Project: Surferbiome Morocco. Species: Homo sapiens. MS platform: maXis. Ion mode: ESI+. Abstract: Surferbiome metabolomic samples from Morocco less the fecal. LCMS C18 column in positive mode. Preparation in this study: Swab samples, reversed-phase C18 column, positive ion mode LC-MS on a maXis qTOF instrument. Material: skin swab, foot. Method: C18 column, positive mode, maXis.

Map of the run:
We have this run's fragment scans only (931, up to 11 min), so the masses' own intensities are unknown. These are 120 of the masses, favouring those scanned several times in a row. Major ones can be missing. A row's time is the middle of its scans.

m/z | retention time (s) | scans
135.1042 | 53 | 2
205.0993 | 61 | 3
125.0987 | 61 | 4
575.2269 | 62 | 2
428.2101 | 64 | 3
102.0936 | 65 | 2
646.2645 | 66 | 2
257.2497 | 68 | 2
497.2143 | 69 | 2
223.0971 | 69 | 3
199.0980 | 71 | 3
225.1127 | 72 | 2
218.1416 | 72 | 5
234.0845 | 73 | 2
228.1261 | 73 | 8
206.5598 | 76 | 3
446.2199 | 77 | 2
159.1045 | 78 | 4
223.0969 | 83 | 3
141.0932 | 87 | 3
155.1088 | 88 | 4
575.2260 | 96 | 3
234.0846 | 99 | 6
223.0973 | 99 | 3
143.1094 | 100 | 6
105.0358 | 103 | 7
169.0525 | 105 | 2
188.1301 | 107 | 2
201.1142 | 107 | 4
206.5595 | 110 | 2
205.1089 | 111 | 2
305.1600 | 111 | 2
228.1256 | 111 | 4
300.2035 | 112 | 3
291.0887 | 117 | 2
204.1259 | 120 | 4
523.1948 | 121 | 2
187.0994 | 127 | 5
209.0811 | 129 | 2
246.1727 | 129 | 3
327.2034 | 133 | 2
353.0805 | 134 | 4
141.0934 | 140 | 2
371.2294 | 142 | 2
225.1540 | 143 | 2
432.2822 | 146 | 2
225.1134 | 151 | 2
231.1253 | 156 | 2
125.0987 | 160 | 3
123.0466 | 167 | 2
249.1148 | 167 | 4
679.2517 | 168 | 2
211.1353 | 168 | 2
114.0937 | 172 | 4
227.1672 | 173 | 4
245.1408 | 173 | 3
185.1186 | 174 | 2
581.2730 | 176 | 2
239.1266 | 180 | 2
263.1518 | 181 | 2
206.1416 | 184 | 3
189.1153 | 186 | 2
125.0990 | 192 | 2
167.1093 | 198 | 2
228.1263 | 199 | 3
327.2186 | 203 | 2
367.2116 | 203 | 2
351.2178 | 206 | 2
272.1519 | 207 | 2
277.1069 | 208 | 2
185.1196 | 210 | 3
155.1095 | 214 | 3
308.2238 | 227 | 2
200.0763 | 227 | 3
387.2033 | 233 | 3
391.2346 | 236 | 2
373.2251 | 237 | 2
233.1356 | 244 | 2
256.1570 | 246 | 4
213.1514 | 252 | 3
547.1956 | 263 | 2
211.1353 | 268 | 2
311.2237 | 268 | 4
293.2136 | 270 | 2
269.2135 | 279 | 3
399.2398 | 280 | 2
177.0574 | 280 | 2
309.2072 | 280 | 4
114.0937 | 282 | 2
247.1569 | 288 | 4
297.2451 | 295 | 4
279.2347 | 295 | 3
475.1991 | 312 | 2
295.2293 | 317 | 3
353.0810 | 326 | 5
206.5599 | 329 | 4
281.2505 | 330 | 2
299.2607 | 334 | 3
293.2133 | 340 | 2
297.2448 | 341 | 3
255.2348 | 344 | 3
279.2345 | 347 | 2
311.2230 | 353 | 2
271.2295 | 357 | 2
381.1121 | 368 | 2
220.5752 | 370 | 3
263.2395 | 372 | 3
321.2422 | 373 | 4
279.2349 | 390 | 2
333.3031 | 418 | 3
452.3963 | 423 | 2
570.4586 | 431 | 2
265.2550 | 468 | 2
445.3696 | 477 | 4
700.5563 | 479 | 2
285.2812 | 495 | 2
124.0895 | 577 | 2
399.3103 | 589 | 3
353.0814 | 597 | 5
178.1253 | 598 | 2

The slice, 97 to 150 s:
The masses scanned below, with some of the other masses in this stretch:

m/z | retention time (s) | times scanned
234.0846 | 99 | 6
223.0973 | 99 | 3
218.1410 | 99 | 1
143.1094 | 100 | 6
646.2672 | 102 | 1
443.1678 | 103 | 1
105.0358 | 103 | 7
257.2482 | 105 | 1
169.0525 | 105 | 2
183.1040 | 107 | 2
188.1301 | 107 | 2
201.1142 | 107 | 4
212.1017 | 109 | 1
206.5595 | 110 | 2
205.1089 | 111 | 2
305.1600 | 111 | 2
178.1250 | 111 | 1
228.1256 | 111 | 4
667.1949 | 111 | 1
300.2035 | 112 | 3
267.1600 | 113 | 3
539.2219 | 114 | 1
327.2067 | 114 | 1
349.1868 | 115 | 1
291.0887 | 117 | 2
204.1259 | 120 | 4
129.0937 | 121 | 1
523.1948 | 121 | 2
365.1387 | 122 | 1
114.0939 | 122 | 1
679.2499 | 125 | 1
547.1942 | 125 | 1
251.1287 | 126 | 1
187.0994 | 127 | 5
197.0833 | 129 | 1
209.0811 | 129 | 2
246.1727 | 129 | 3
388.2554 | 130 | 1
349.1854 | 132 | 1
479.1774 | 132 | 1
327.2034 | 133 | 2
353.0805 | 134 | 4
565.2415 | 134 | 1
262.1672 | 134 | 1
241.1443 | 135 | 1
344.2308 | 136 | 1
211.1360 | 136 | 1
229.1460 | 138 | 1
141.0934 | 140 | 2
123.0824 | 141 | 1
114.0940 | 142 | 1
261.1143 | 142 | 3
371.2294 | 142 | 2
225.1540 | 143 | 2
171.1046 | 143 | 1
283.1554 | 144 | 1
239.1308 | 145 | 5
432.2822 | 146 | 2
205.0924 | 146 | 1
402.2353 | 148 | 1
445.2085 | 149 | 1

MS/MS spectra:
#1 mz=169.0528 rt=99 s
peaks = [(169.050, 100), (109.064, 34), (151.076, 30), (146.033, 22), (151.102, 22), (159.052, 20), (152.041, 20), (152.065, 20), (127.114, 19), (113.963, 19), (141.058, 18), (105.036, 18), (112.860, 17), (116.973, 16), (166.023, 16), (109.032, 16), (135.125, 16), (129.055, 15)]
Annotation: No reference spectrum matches. No confident formula. Losses from the precursor: CO to 141.058, C2H4O2 to 109.032, CH2O2 + H2O to 105.036.

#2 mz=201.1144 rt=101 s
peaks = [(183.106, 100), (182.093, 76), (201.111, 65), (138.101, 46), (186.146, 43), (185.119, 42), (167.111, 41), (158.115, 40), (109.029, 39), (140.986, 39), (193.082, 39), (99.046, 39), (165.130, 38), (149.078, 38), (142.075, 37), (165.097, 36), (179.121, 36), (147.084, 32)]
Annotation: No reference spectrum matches. No confident formula. Losses from the precursor: H2O to 183.106. Fragments with one fitting formula: 99.046 C5H7O2+.

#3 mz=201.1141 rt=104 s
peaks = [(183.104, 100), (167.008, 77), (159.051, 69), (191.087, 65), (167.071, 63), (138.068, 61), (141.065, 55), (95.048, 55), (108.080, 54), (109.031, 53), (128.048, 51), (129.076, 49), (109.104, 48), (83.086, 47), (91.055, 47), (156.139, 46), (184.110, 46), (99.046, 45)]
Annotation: Tentative composition C10H17O4+.

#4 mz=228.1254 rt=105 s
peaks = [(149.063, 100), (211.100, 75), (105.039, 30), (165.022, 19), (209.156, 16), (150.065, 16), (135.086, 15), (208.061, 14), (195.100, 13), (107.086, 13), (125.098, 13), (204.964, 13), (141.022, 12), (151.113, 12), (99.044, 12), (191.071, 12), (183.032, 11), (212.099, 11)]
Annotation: Tentative composition C11H18NO4+. Much of the strong signal is not assigned to this ion.

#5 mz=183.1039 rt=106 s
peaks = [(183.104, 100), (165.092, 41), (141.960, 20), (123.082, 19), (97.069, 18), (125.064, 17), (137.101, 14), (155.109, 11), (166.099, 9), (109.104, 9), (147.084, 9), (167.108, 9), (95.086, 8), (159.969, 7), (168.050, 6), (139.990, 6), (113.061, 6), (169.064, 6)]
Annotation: Tentative composition C10H15O3+.

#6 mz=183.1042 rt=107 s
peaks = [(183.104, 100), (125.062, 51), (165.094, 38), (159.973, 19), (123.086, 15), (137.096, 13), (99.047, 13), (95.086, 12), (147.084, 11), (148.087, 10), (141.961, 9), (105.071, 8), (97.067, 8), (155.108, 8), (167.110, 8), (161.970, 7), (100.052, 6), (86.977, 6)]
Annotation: Tentative composition C10H15O3+.
Peak formulas, by exact mass:
- 95.086 C7H11+ loss of C3H4O3
- 105.071 C8H9+ loss of C2H6O3
- 125.062 C7H9O2+ loss of C3H6O
- 137.096 C9H13O+ loss of CH2O2
- 155.108 C9H15O2+ loss of CO
- 165.094 C10H13O2+ loss of H2O
- 183.104 C10H15O3+ precursor

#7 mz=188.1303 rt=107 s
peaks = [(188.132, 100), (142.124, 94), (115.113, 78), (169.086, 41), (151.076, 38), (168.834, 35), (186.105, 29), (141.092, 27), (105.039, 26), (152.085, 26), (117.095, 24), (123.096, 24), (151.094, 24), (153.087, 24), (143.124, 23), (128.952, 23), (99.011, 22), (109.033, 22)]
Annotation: Likely formula C9H17NO3 ([M+H]+, ion C9H18NO3+). Much of the strong signal is not assigned to this ion.

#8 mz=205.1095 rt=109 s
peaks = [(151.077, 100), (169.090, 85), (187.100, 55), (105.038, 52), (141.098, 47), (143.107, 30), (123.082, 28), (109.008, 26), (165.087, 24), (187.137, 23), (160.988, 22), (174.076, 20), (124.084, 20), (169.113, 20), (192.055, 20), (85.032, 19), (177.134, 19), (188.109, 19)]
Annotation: Tentative composition C9H17O5+. A better scan would help confirm this. Much of the strong signal is not assigned to this ion.

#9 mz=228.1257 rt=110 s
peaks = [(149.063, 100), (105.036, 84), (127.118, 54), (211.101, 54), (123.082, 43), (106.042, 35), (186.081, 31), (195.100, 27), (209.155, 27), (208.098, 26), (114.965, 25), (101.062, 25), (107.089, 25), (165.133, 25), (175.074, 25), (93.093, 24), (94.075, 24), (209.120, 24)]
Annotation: Tentative composition C11H18NO4+. A better scan would help confirm this. Much of the strong signal is not assigned to this ion.

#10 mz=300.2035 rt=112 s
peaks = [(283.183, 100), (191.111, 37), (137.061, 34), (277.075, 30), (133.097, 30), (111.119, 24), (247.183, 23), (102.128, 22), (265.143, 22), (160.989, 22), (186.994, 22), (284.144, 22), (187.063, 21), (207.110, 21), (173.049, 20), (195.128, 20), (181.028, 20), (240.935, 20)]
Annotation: Tentative composition C12H30NO7+. A better scan would help confirm this. Much of the strong signal is not assigned to this ion.

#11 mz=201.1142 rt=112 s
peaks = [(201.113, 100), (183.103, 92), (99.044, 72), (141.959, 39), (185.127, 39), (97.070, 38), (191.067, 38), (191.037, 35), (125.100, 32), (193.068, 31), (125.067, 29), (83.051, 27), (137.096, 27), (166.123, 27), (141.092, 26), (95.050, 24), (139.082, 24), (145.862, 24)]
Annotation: Tentative composition C10H17O4+. Much of the strong signal is not assigned to this ion.

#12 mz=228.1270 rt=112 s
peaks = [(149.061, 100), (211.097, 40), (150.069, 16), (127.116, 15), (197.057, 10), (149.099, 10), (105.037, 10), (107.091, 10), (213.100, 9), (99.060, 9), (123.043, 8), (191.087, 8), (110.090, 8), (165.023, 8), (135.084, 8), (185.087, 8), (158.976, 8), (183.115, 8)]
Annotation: Composition C11H18NO4+; not identified further. A better scan would help confirm this.
Peak formulas, by exact mass:
- 149.061 C9H9O2+
- 211.097 C11H15O4+ loss of NH3

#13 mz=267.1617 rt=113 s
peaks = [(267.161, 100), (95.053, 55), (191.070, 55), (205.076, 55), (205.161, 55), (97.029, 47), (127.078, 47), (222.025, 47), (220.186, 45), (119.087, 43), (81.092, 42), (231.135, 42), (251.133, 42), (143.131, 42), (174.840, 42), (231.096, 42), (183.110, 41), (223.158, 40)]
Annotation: Tentative composition C15H23O4+. A better scan would help confirm this. Much of the strong signal is not assigned to this ion.

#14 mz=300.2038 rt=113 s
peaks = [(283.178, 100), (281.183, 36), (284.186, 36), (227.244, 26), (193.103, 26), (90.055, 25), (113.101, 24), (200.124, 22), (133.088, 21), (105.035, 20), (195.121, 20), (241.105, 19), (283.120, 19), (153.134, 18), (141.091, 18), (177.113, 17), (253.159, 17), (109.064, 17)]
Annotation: Tentative composition C12H30NO7+. A better scan would help confirm this. Much of the strong signal is not assigned to this ion.

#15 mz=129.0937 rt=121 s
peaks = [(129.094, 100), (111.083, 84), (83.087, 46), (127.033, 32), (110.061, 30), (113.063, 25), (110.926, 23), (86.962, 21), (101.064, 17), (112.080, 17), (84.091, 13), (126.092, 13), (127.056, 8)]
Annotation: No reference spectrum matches. No confident formula. Losses from the precursor: H2O to 111.083, CH2O2 to 83.087. Fragments with one fitting formula: 83.087 C6H11+.

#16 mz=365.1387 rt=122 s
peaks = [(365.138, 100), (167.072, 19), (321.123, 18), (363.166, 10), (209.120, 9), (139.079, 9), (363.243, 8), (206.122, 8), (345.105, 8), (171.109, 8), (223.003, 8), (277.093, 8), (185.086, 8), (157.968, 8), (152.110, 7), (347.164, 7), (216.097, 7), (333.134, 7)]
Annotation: Composition C20H22NaO5+; not identified further. Another ion of the same compound would help confirm this.

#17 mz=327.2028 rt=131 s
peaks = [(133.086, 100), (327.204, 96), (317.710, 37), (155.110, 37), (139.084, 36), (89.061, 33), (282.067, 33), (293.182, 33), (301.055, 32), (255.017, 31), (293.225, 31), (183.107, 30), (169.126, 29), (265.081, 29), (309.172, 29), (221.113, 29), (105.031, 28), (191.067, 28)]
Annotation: Tentatively heptaethylene glycol, OCCOCCOCCOCCOCCOCCOCCO (C14H30O8, [M+H]+). Much of the strong signal is not assigned to this ion.

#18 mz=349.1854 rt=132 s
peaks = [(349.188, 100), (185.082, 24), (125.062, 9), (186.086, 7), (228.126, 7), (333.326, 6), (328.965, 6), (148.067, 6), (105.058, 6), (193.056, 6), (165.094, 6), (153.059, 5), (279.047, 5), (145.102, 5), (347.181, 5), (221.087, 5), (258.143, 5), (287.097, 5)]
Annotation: Appears at about the same time as scan 17, and together they fit one molecule, C14H30O8, as [M+H]+ there and [M+Na]+ here. So this ion is probably C14H30NaO8+.

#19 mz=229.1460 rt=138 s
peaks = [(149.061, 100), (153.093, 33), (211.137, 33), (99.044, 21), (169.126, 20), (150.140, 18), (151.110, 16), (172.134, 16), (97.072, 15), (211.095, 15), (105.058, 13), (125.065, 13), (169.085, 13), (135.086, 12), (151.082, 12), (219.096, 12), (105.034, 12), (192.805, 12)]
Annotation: Tentative composition C12H21O4+.

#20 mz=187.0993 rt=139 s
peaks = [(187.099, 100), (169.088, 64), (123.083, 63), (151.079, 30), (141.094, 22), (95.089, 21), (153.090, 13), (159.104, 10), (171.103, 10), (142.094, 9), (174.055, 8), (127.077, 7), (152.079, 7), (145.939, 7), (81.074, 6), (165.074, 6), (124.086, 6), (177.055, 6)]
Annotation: Likely formula C9H14O4 ([M+H]+, ion C9H15O4+).
Peak formulas, by exact mass:
- 123.083 C8H11O+ loss of CH2O2 + H2O
- 127.077 C7H11O2+ loss of C2H4O2
- 159.104 C8H15O3+ loss of CO
- 169.088 C9H13O3+ loss of H2O
- 187.099 C9H15O4+ precursor

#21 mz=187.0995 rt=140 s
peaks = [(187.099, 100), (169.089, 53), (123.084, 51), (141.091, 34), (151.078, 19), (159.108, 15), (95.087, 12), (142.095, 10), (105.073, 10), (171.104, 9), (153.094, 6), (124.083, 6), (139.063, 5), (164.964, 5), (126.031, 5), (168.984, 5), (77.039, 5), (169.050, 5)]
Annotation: Likely formula C9H14O4 ([M+H]+, ion C9H15O4+).

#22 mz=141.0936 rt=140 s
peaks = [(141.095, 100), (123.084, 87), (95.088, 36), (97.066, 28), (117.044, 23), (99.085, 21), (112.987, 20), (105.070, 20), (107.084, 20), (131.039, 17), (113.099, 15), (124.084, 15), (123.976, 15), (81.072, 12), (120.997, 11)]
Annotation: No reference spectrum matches. No confident formula. Losses from the precursor: H2O to 123.084, CO to 113.099, CH2O2 to 95.088, C2H4O2 to 81.072. Fragments with one fitting formula: 95.088 C7H11+, 81.072 C6H9+.

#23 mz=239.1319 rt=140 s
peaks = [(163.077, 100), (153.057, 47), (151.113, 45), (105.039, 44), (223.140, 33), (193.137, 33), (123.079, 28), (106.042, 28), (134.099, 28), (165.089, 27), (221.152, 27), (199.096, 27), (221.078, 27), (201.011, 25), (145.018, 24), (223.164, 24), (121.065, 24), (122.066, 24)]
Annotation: Tentative composition C13H19O4+. A better scan would help confirm this. Much of the strong signal is not assigned to this ion.

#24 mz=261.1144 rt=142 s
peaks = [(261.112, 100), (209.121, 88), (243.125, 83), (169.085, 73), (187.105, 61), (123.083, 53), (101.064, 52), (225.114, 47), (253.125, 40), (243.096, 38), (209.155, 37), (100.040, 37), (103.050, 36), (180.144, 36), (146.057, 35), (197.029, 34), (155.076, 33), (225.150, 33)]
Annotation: Tentative composition C13H18NaO4+. Another ion of the same compound would help confirm this. Much of the strong signal is not assigned to this ion.

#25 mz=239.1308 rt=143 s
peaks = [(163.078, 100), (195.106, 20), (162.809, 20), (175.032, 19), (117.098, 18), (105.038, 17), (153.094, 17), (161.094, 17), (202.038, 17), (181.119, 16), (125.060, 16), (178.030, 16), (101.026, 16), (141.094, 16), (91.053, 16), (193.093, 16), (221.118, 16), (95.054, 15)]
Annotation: Composition C13H19O4+; not identified further. A better scan would help confirm this. Much of the strong signal is not assigned to this ion.

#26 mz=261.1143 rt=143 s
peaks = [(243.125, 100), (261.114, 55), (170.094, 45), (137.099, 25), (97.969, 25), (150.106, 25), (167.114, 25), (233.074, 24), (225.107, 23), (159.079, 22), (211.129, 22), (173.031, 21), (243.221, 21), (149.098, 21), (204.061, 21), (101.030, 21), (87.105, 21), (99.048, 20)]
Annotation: Tentative composition C13H18NaO4+. Another ion of the same compound would help confirm this. Much of the strong signal is not assigned to this ion.

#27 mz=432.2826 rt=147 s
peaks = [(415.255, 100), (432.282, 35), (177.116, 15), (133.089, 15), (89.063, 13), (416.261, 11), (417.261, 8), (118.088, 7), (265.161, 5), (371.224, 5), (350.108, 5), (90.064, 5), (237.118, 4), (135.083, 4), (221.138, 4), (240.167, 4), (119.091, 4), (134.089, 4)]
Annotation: Likely Nonaethylene glycol, OCCOCCOCCOCCOCCOCCOCCOCCOCCO (C18H38O10, [M+NH4]+). Class: Organooxygen compounds.
Peak formulas, by exact mass:
- 133.089 C6H13O3+ (piece *CCOCCOCCO)
- 135.083 C9H11O+
- 415.255 C18H39O10+ loss of NH3
- 432.282 C18H42NO10+ precursor
Ranked candidates for C18H38O10 [M+NH4]+:
- Nonaethylene glycol, OCCOCCOCCOCCOCCOCCOCCOCCOCCO: 81%
- not listed: 19%

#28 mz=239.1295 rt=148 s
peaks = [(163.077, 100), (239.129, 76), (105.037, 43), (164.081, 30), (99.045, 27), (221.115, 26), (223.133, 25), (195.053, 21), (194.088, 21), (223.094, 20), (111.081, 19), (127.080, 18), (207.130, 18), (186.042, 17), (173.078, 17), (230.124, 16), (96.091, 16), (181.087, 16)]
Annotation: Tentative composition C13H19O4+. Much of the strong signal is not assigned to this ion.

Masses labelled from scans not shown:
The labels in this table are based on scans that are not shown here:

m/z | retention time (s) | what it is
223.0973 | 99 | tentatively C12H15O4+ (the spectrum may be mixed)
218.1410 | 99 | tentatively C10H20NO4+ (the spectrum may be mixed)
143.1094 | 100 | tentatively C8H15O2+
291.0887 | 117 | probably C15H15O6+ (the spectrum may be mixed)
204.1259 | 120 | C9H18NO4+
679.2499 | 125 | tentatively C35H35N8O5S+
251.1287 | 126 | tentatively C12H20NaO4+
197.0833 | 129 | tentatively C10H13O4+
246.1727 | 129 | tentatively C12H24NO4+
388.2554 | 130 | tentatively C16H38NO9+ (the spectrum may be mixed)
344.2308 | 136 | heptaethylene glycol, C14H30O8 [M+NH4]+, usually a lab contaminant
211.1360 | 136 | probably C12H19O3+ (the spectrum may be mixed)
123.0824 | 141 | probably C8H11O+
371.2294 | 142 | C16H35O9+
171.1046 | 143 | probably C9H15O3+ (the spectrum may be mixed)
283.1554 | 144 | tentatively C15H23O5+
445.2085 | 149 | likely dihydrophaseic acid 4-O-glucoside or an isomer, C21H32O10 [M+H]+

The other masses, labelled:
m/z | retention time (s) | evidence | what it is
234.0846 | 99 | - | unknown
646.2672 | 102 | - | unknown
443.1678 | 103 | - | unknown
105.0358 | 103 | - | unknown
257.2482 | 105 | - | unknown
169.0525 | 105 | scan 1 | unknown
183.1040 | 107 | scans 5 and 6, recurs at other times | tentatively C10H15O3+ (perhaps background, or a peak's tail)
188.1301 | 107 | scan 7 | probably C9H17NO3 [M+H]+ (the spectrum may be mixed)
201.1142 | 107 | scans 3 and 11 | tentatively C10H17O4+
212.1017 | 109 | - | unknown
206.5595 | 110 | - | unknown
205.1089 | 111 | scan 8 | tentatively C9H17O5+ (the spectrum may be mixed)
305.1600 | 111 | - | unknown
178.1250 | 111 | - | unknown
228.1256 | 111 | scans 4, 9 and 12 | tentatively C11H18NO4+ (the spectrum may be mixed)
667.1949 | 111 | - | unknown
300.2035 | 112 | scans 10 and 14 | tentatively C12H30NO7+ (the spectrum may be mixed)
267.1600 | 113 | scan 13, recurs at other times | tentatively C15H23O4+ (the spectrum may be mixed) (perhaps background, or a peak's tail)
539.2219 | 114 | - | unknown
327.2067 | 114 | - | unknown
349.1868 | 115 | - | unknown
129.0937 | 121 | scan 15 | unknown
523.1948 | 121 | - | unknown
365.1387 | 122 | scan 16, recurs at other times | probably C20H22NaO5+ (perhaps background, or a peak's tail)
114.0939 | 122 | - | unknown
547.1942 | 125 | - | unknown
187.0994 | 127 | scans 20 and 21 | probably C9H14O4 [M+H]+
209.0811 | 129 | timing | probably [M+Na]+ of the molecule that gives 187.0994 (C9H14O4)
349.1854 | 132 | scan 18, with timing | probably [M+Na]+ of the molecule that gives 344.2308 (heptaethylene glycol), usually a lab contaminant
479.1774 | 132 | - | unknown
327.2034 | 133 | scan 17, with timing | probably [M+H]+ of the molecule that gives 344.2308 (heptaethylene glycol), usually a lab contaminant
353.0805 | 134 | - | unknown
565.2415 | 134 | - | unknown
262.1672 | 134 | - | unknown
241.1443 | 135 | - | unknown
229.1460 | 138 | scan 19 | tentatively C12H21O4+
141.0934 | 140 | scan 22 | unknown
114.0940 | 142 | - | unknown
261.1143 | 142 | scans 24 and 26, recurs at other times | tentatively C13H18NaO4+ (the spectrum may be mixed) (perhaps background, or a peak's tail)
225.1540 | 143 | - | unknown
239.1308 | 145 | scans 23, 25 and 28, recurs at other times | tentatively C13H19O4+ (the spectrum may be mixed) (perhaps background, or a peak's tail)
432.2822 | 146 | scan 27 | likely Nonaethylene glycol, C18H38O10 [M+NH4]+, usually a lab contaminant
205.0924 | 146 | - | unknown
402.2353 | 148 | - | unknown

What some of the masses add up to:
- At 127 s, 2 masses probably come from one molecule, C9H14O4: 187.0994 [M+H]+ and 209.0811 [M+Na]+.
- At 136 s, 3 masses probably come from one molecule, heptaethylene glycol (C14H30O8), usually a lab contaminant: 344.2308 [M+NH4]+, 327.2034 [M+H]+ and 349.1854 [M+Na]+.